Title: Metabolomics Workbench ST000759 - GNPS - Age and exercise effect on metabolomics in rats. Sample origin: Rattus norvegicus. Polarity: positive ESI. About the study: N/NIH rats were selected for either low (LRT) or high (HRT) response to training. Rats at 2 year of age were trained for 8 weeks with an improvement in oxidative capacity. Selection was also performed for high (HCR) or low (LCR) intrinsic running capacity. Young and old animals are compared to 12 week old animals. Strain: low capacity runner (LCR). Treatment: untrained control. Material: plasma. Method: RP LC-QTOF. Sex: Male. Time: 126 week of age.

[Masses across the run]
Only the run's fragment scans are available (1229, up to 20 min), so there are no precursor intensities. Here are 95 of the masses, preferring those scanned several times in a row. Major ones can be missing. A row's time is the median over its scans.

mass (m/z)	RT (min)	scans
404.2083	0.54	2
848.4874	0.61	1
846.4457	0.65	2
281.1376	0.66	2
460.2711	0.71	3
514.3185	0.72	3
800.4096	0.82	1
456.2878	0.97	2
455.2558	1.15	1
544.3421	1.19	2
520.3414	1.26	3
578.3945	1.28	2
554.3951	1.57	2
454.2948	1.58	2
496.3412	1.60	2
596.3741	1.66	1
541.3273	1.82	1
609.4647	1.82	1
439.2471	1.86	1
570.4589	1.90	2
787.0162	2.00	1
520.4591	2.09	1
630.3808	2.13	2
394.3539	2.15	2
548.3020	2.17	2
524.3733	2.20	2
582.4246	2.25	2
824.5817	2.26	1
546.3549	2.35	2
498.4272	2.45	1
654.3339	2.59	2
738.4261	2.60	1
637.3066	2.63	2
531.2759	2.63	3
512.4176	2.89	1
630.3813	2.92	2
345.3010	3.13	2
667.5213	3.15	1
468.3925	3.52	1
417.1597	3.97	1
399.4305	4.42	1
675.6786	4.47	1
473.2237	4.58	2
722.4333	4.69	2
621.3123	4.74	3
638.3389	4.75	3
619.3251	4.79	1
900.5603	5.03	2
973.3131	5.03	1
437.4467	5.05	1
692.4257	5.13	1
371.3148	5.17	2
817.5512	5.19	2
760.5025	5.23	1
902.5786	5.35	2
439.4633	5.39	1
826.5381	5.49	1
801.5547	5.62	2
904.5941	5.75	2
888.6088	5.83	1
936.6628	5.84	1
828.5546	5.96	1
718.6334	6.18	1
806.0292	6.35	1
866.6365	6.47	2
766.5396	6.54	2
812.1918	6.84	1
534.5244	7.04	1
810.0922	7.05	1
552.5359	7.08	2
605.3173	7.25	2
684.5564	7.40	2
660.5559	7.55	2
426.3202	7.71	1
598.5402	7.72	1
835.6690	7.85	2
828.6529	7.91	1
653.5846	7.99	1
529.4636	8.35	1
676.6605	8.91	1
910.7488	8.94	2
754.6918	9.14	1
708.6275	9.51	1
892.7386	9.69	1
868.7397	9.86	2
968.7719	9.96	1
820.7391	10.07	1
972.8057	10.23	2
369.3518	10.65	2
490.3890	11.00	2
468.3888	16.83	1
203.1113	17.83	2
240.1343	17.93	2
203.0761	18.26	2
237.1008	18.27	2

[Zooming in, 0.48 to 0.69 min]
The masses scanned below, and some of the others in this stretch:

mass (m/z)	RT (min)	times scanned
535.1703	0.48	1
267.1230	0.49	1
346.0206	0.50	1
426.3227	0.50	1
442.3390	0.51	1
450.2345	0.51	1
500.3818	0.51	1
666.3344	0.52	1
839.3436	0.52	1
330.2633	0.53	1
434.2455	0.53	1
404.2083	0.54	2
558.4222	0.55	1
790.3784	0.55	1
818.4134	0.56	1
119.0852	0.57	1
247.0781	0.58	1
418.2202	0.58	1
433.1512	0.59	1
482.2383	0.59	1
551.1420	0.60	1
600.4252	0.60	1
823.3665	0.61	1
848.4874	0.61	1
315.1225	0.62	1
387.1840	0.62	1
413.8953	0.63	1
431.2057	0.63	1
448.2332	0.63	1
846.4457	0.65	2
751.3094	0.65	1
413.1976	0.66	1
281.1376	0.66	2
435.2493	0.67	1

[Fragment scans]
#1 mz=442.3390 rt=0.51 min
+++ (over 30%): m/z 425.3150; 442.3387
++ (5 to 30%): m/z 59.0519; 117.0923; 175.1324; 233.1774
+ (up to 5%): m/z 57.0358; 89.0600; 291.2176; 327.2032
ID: [M+NH4]+ of C21H44O8; probably PPG (7), CC(O)COC(C)COC(C)COC(C)COC(C)COC(C)COC(C)CO or a near isomer. Class: Organooxygen compounds.
Ranked candidates for C21H44O8 [M+NH4]+: PPG (7), CC(O)COC(C)COC(C)COC(C)COC(C)COC(C)COC(C)CO 0.41; CC(O)COCC(C)OCC(C)OCC(C)OCC(C)OCC(C)OCC(C)O 0.07; OCCCOCCCOCCCOCCCOCCCOCCCOCCCO 0.06; something else 0.46
Annotated peaks: 442.3387 precursor; 425.3150 C21H45O8+ loss of NH3; 175.1324 C9H19O3+; 117.0923 C6H13O2+

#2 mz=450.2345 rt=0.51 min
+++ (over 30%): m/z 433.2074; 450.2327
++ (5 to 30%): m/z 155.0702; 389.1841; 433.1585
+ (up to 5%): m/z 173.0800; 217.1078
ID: Likely 1,4,7,14,17,20-hexaoxacyclohexacosane-8,13,21,26-tetrone, O=C1CCCCC(=O)OCCOCCOC(=O)CCCCC(=O)OCCOCCO1 (C20H32O10, [M+NH4]+). Class: Carboxylic acids and derivatives.
Ranked candidates for C20H32O10 [M+NH4]+: 1,4,7,14,17,20-hexaoxacyclohexacosane-8,13,21,26-tetrone, O=C1CCCCC(=O)OCCOCCOC(=O)CCCCC(=O)OCCOCCO1 0.74; something else 0.26
Annotated peaks: 450.2327 precursor; 433.2074 C20H33O10+ loss of NH3; 389.1841 C18H29O9+ loss of C2H7NO; 217.1078 C10H17O5+; 173.0800 C8H13O4+; 155.0702 C8H11O3+

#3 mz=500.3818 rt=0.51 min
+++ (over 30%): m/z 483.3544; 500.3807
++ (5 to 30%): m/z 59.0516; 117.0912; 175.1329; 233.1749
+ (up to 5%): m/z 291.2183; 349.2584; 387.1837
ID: Tentatively PPG (8), CC(O)COC(C)COC(C)COC(C)COC(C)COC(C)COC(C)COC(C)CO or a related isomer (C24H50O9, [M+NH4]+). Class: Organooxygen compounds.
Ranked candidates for C24H50O9 [M+NH4]+: PPG (8), CC(O)COC(C)COC(C)COC(C)COC(C)COC(C)COC(C)COC(C)CO 0.20; CC(O)COC(C)COC(C)COC(C)COCC(C)OCC(C)OCC(C)OCC(C)O 0.07; OCCCOCCCOCCCOCCCOCCCOCCCOCCCOCCCO 0.06; something else 0.67
Annotated peaks: 500.3807 precursor; 483.3544 C24H51O9+ loss of NH3; 233.1749 C12H25O4+; 175.1329 C9H19O3+; 117.0912 C6H13O2+

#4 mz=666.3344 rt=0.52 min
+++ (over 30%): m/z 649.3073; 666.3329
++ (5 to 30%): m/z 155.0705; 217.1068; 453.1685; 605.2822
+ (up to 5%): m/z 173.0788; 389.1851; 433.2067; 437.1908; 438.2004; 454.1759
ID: C30H52NO15+; most likely C30H48O15 as [M+NH4]+. No structure assigned. Class: Carboxylic acids and derivatives.
Ranked candidates for C30H48O15 [M+NH4]+: O=C1CCCCC(=O)OCCOCCOC(=O)CCCCC(=O)OCCOCCOC(=O)CCCCC(=O)OCCOCCO1 (in silico) 0.20; something else 0.80
Annotated peaks: 666.3329 precursor; 649.3073 C30H49O15+ loss of NH3; 605.2822 C28H45O14+ loss of C2H7NO; 217.1068 C10H17O5+; 155.0705 C8H11O3+

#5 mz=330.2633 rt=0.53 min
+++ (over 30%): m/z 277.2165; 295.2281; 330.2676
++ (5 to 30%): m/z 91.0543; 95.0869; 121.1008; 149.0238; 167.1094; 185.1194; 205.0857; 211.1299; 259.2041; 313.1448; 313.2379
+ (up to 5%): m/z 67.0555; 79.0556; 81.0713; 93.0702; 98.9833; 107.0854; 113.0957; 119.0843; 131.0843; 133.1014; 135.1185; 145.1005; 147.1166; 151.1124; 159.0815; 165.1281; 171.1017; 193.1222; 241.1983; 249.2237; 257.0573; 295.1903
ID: Tentative composition C18H36NO4+. This scan alone may not settle the call.
Annotated peaks: 330.2676 precursor; 313.2379 C18H33O4+ loss of NH3; 295.2281 C18H31O3+ loss of H2O + NH3; 277.2165 C18H29O2+ loss of 2 H2O + NH3; 165.1281 C11H17O+; 159.0815 C11H11O+; 147.1166 C11H15+; 133.1014 C10H13+; 121.1008 C9H13+; 113.0957 C7H13O+; 95.0869 C7H11+; 91.0543 C7H7+; 67.0555 C5H7+

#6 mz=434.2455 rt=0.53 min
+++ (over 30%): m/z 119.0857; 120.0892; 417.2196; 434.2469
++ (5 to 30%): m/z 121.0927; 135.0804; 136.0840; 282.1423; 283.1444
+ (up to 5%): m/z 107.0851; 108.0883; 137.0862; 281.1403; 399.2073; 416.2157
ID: Tentative composition C26H32N3O3+. This scan alone may not settle the call.
Annotated peaks: 434.2469 precursor; 417.2196 C26H29N2O3+ loss of NH3; 283.1444 C17H19N2O2+ loss of C9H13NO; 135.0804 C9H11O+; 119.0857 C9H11+; 107.0851 C8H11+

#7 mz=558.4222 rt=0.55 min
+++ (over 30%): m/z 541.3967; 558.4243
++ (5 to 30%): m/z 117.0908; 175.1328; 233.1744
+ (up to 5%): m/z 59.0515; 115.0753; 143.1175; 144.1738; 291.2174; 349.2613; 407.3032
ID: [M+NH4]+ of C27H56O10; best candidate, uncertain: PPG (9), CC(O)COC(C)COC(C)COC(C)COC(C)COC(C)COC(C)COC(C)COC(C)CO.
Ranked candidates for C27H56O10 [M+NH4]+: PPG (9), CC(O)COC(C)COC(C)COC(C)COC(C)COC(C)COC(C)COC(C)COC(C)CO 0.67; something else 0.33
Annotated peaks: 558.4243 precursor; 541.3967 C27H57O10+ loss of NH3; 291.2174 C15H31O5+; 233.1744 C12H25O4+; 175.1328 C9H19O3+; 117.0908 C6H13O2+

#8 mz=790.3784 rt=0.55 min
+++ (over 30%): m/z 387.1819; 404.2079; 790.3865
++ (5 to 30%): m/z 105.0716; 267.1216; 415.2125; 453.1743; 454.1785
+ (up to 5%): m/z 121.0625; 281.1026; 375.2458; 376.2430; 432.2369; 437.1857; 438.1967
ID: Tentative composition C44H56NO12+. This ion alone may not settle the call.
Annotated peaks: 790.3865 precursor; 453.1743 C22H29O10+; 415.2125 C24H31O6+; 404.2079 C22H30NO6+; 387.1819 C22H27O6+; 267.1216 C14H19O5+

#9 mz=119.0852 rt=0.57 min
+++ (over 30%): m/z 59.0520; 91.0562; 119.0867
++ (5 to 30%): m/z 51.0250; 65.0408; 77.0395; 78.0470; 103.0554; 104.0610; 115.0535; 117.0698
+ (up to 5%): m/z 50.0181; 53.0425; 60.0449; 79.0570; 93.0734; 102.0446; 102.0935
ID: Tentative composition C9H11+. Possibly formed in the source.

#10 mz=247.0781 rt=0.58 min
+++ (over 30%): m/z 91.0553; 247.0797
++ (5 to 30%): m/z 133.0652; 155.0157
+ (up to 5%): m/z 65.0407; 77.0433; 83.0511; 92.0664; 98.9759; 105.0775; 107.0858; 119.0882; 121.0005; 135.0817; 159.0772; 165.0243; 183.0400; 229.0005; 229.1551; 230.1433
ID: Tentative composition C14H15O2S+. Class: Benzene and substituted derivatives.
Ranked candidates for C14H14O2S [M+H]+: 1-methyl-4-(4-methylphenyl)sulfonylbenzene, Cc1ccc(S(=O)(=O)c2ccc(C)cc2)cc1 0.38; something else 0.62
Annotated peaks: 247.0797 precursor; 155.0157 C7H7O2S+ loss of C7H8; 135.0817 C9H11O+ loss of C5H4OS; 133.0652 C9H9O+ loss of C5H6OS; 91.0553 C7H7+ loss of C7H8O2S

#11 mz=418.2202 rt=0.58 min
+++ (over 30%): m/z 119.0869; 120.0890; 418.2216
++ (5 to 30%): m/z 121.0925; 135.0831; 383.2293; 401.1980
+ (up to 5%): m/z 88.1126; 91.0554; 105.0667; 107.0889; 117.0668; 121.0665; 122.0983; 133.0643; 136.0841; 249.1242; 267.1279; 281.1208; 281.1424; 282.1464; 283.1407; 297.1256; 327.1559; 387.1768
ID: Small ions: 119.0869 C9H11+, 88.1126 C5H14N+.

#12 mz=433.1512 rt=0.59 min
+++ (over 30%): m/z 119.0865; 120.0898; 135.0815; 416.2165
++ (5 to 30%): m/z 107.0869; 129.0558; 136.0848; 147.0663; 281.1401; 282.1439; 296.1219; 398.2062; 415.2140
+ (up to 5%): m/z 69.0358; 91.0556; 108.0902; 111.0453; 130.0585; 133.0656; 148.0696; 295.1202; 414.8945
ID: Small ions: 135.0815 C9H11O+, 129.0558 C6H9O3+, 119.0865 C9H11+, 107.0869 C8H11+.

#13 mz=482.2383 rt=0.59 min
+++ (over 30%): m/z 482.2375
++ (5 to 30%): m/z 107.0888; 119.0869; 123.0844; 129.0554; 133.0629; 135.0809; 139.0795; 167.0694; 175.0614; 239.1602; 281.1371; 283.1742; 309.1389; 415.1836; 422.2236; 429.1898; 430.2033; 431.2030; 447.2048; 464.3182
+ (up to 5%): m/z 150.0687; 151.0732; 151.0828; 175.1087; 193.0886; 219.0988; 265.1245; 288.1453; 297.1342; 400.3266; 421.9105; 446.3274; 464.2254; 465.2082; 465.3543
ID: Small ions: 129.0554 C6H9O3+, 119.0869 C9H11+.

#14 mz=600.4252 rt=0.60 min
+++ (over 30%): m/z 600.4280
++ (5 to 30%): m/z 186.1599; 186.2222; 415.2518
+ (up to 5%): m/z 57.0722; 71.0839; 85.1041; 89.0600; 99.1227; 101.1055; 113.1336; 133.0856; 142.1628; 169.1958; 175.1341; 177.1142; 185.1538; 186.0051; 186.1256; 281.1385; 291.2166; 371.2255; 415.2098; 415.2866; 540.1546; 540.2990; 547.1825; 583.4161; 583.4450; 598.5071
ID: Small ions: 169.1958 C12H25+, 113.1336 C8H17+, 89.0600 C4H9O2+.

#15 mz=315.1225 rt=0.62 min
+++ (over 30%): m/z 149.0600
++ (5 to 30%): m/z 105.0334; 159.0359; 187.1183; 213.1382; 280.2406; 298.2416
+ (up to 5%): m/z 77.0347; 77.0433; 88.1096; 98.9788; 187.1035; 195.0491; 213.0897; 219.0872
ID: [M+H]+ of C18H18O5; best candidate, uncertain: Diethylene glycol dibenzoate, O=C(OCCOCCOC(=O)c1ccccc1)c1ccccc1. This scan alone may not settle the call.
Ranked candidates for C18H18O5 [M+H]+: Diethylene glycol dibenzoate, O=C(OCCOCCOC(=O)c1ccccc1)c1ccccc1 0.53; something else 0.47
Annotated peaks: 149.0600 C9H9O2+ loss of C9H10O3; 105.0334 C7H5O+

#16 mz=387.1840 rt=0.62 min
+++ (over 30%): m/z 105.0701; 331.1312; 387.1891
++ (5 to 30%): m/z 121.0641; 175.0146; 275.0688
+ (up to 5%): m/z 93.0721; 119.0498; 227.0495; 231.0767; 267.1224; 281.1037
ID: Candidate ion formulas, none certain: C20H24FN4O3+ 0.16. Small ions: 105.0701 C8H9+.

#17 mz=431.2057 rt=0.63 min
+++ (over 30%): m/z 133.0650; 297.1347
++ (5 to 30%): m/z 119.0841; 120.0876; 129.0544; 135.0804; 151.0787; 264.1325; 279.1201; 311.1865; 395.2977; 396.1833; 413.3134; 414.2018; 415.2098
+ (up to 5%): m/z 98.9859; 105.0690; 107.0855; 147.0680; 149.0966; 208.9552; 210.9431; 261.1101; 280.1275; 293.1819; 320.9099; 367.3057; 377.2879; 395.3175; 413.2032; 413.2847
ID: C24H31O7+; most likely C24H30O7 as [M+H]+. No structure assigned.
Annotated peaks: 414.2018 C24H30O6+•; 311.1865 C17H27O5+ loss of C7H4O2; 297.1347 C15H21O6+ loss of C9H10O; 135.0804 C9H11O+; 133.0650 C9H9O+; 129.0544 C6H9O3+; 105.0690 C8H9+

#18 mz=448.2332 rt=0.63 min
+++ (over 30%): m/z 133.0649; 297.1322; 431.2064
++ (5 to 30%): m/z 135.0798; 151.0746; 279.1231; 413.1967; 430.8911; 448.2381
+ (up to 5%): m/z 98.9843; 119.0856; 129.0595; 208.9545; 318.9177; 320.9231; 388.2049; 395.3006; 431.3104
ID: Comes out with scan 17, and together they fit one molecule, C24H30O7, as [M+H]+ there and [M+NH4]+ here. That would make the ion C24H34NO7+.
Annotated peaks: 448.2381 precursor; 431.2064 C24H31O7+ loss of NH3; 413.1967 C24H29O6+ loss of H2O + NH3; 297.1322 C15H21O6+ loss of C9H13NO; 279.1231 C15H19O5+ loss of C9H15NO2; 151.0746 C9H11O2+; 135.0798 C9H11O+; 133.0649 C9H9O+

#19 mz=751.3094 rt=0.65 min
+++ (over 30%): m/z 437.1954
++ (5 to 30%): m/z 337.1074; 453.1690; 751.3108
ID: Candidate ion formulas, none certain: C40H51N2O8S2+ 0.27.

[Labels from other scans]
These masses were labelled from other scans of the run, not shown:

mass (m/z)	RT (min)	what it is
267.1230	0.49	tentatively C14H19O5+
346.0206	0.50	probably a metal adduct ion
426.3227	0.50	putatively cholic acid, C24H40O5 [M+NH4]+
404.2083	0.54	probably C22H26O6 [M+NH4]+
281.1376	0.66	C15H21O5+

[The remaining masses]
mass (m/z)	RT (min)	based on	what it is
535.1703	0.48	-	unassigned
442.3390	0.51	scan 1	likely PPG (7) or an isomer, C21H44O8 [M+NH4]+, usually a lab contaminant
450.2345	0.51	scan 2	likely 1,4,7,14,17,20-hexaoxacyclohexacosane-8,13,21,26-tetrone, C20H32O10 [M+NH4]+, usually a lab contaminant
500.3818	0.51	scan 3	tentatively PPG (8) or an isomer, C24H50O9 [M+NH4]+, usually a lab contaminant
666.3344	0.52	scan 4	probably C30H48O15 [M+NH4]+
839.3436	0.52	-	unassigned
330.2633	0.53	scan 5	tentatively C18H36NO4+
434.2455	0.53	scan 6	tentatively C26H32N3O3+
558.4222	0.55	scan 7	tentatively PPG (9), C27H56O10 [M+NH4]+, usually a lab contaminant
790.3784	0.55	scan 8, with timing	probably [2M+NH4]+ of the molecule that gives 404.2083 (C22H26O6)
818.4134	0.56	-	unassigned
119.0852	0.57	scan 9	tentatively C9H11+
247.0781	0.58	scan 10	tentatively C14H15O2S+
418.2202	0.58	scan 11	unassigned
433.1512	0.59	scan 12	unassigned
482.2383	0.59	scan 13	unassigned
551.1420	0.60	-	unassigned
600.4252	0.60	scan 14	unassigned
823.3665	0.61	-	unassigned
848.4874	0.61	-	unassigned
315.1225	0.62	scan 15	tentatively Diethylene glycol dibenzoate, C18H18O5 [M+H]+, usually a lab contaminant
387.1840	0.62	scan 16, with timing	probably [M+H]+ of the molecule that gives 404.2083 (C22H26O6)
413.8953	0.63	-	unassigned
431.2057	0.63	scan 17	probably C24H30O7 [M+H]+
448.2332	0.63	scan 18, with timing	probably [M+NH4]+ of the molecule that gives 431.2057 (C24H30O7)
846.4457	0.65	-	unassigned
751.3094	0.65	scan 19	unassigned
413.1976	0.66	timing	probably [M+H-H2O]+ of the molecule that gives 431.2057 (C24H30O7)
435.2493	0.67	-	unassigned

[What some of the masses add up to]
- At 0.54 min, 3 masses probably come from one molecule, C22H26O6: 404.2083 [M+NH4]+, 387.1840 [M+H]+ and 790.3784 [2M+NH4]+.
- At 0.63 min, 3 masses probably come from one molecule, C24H30O7: 431.2057 [M+H]+, 448.2332 [M+NH4]+ and 413.1976 [M+H-H2O]+.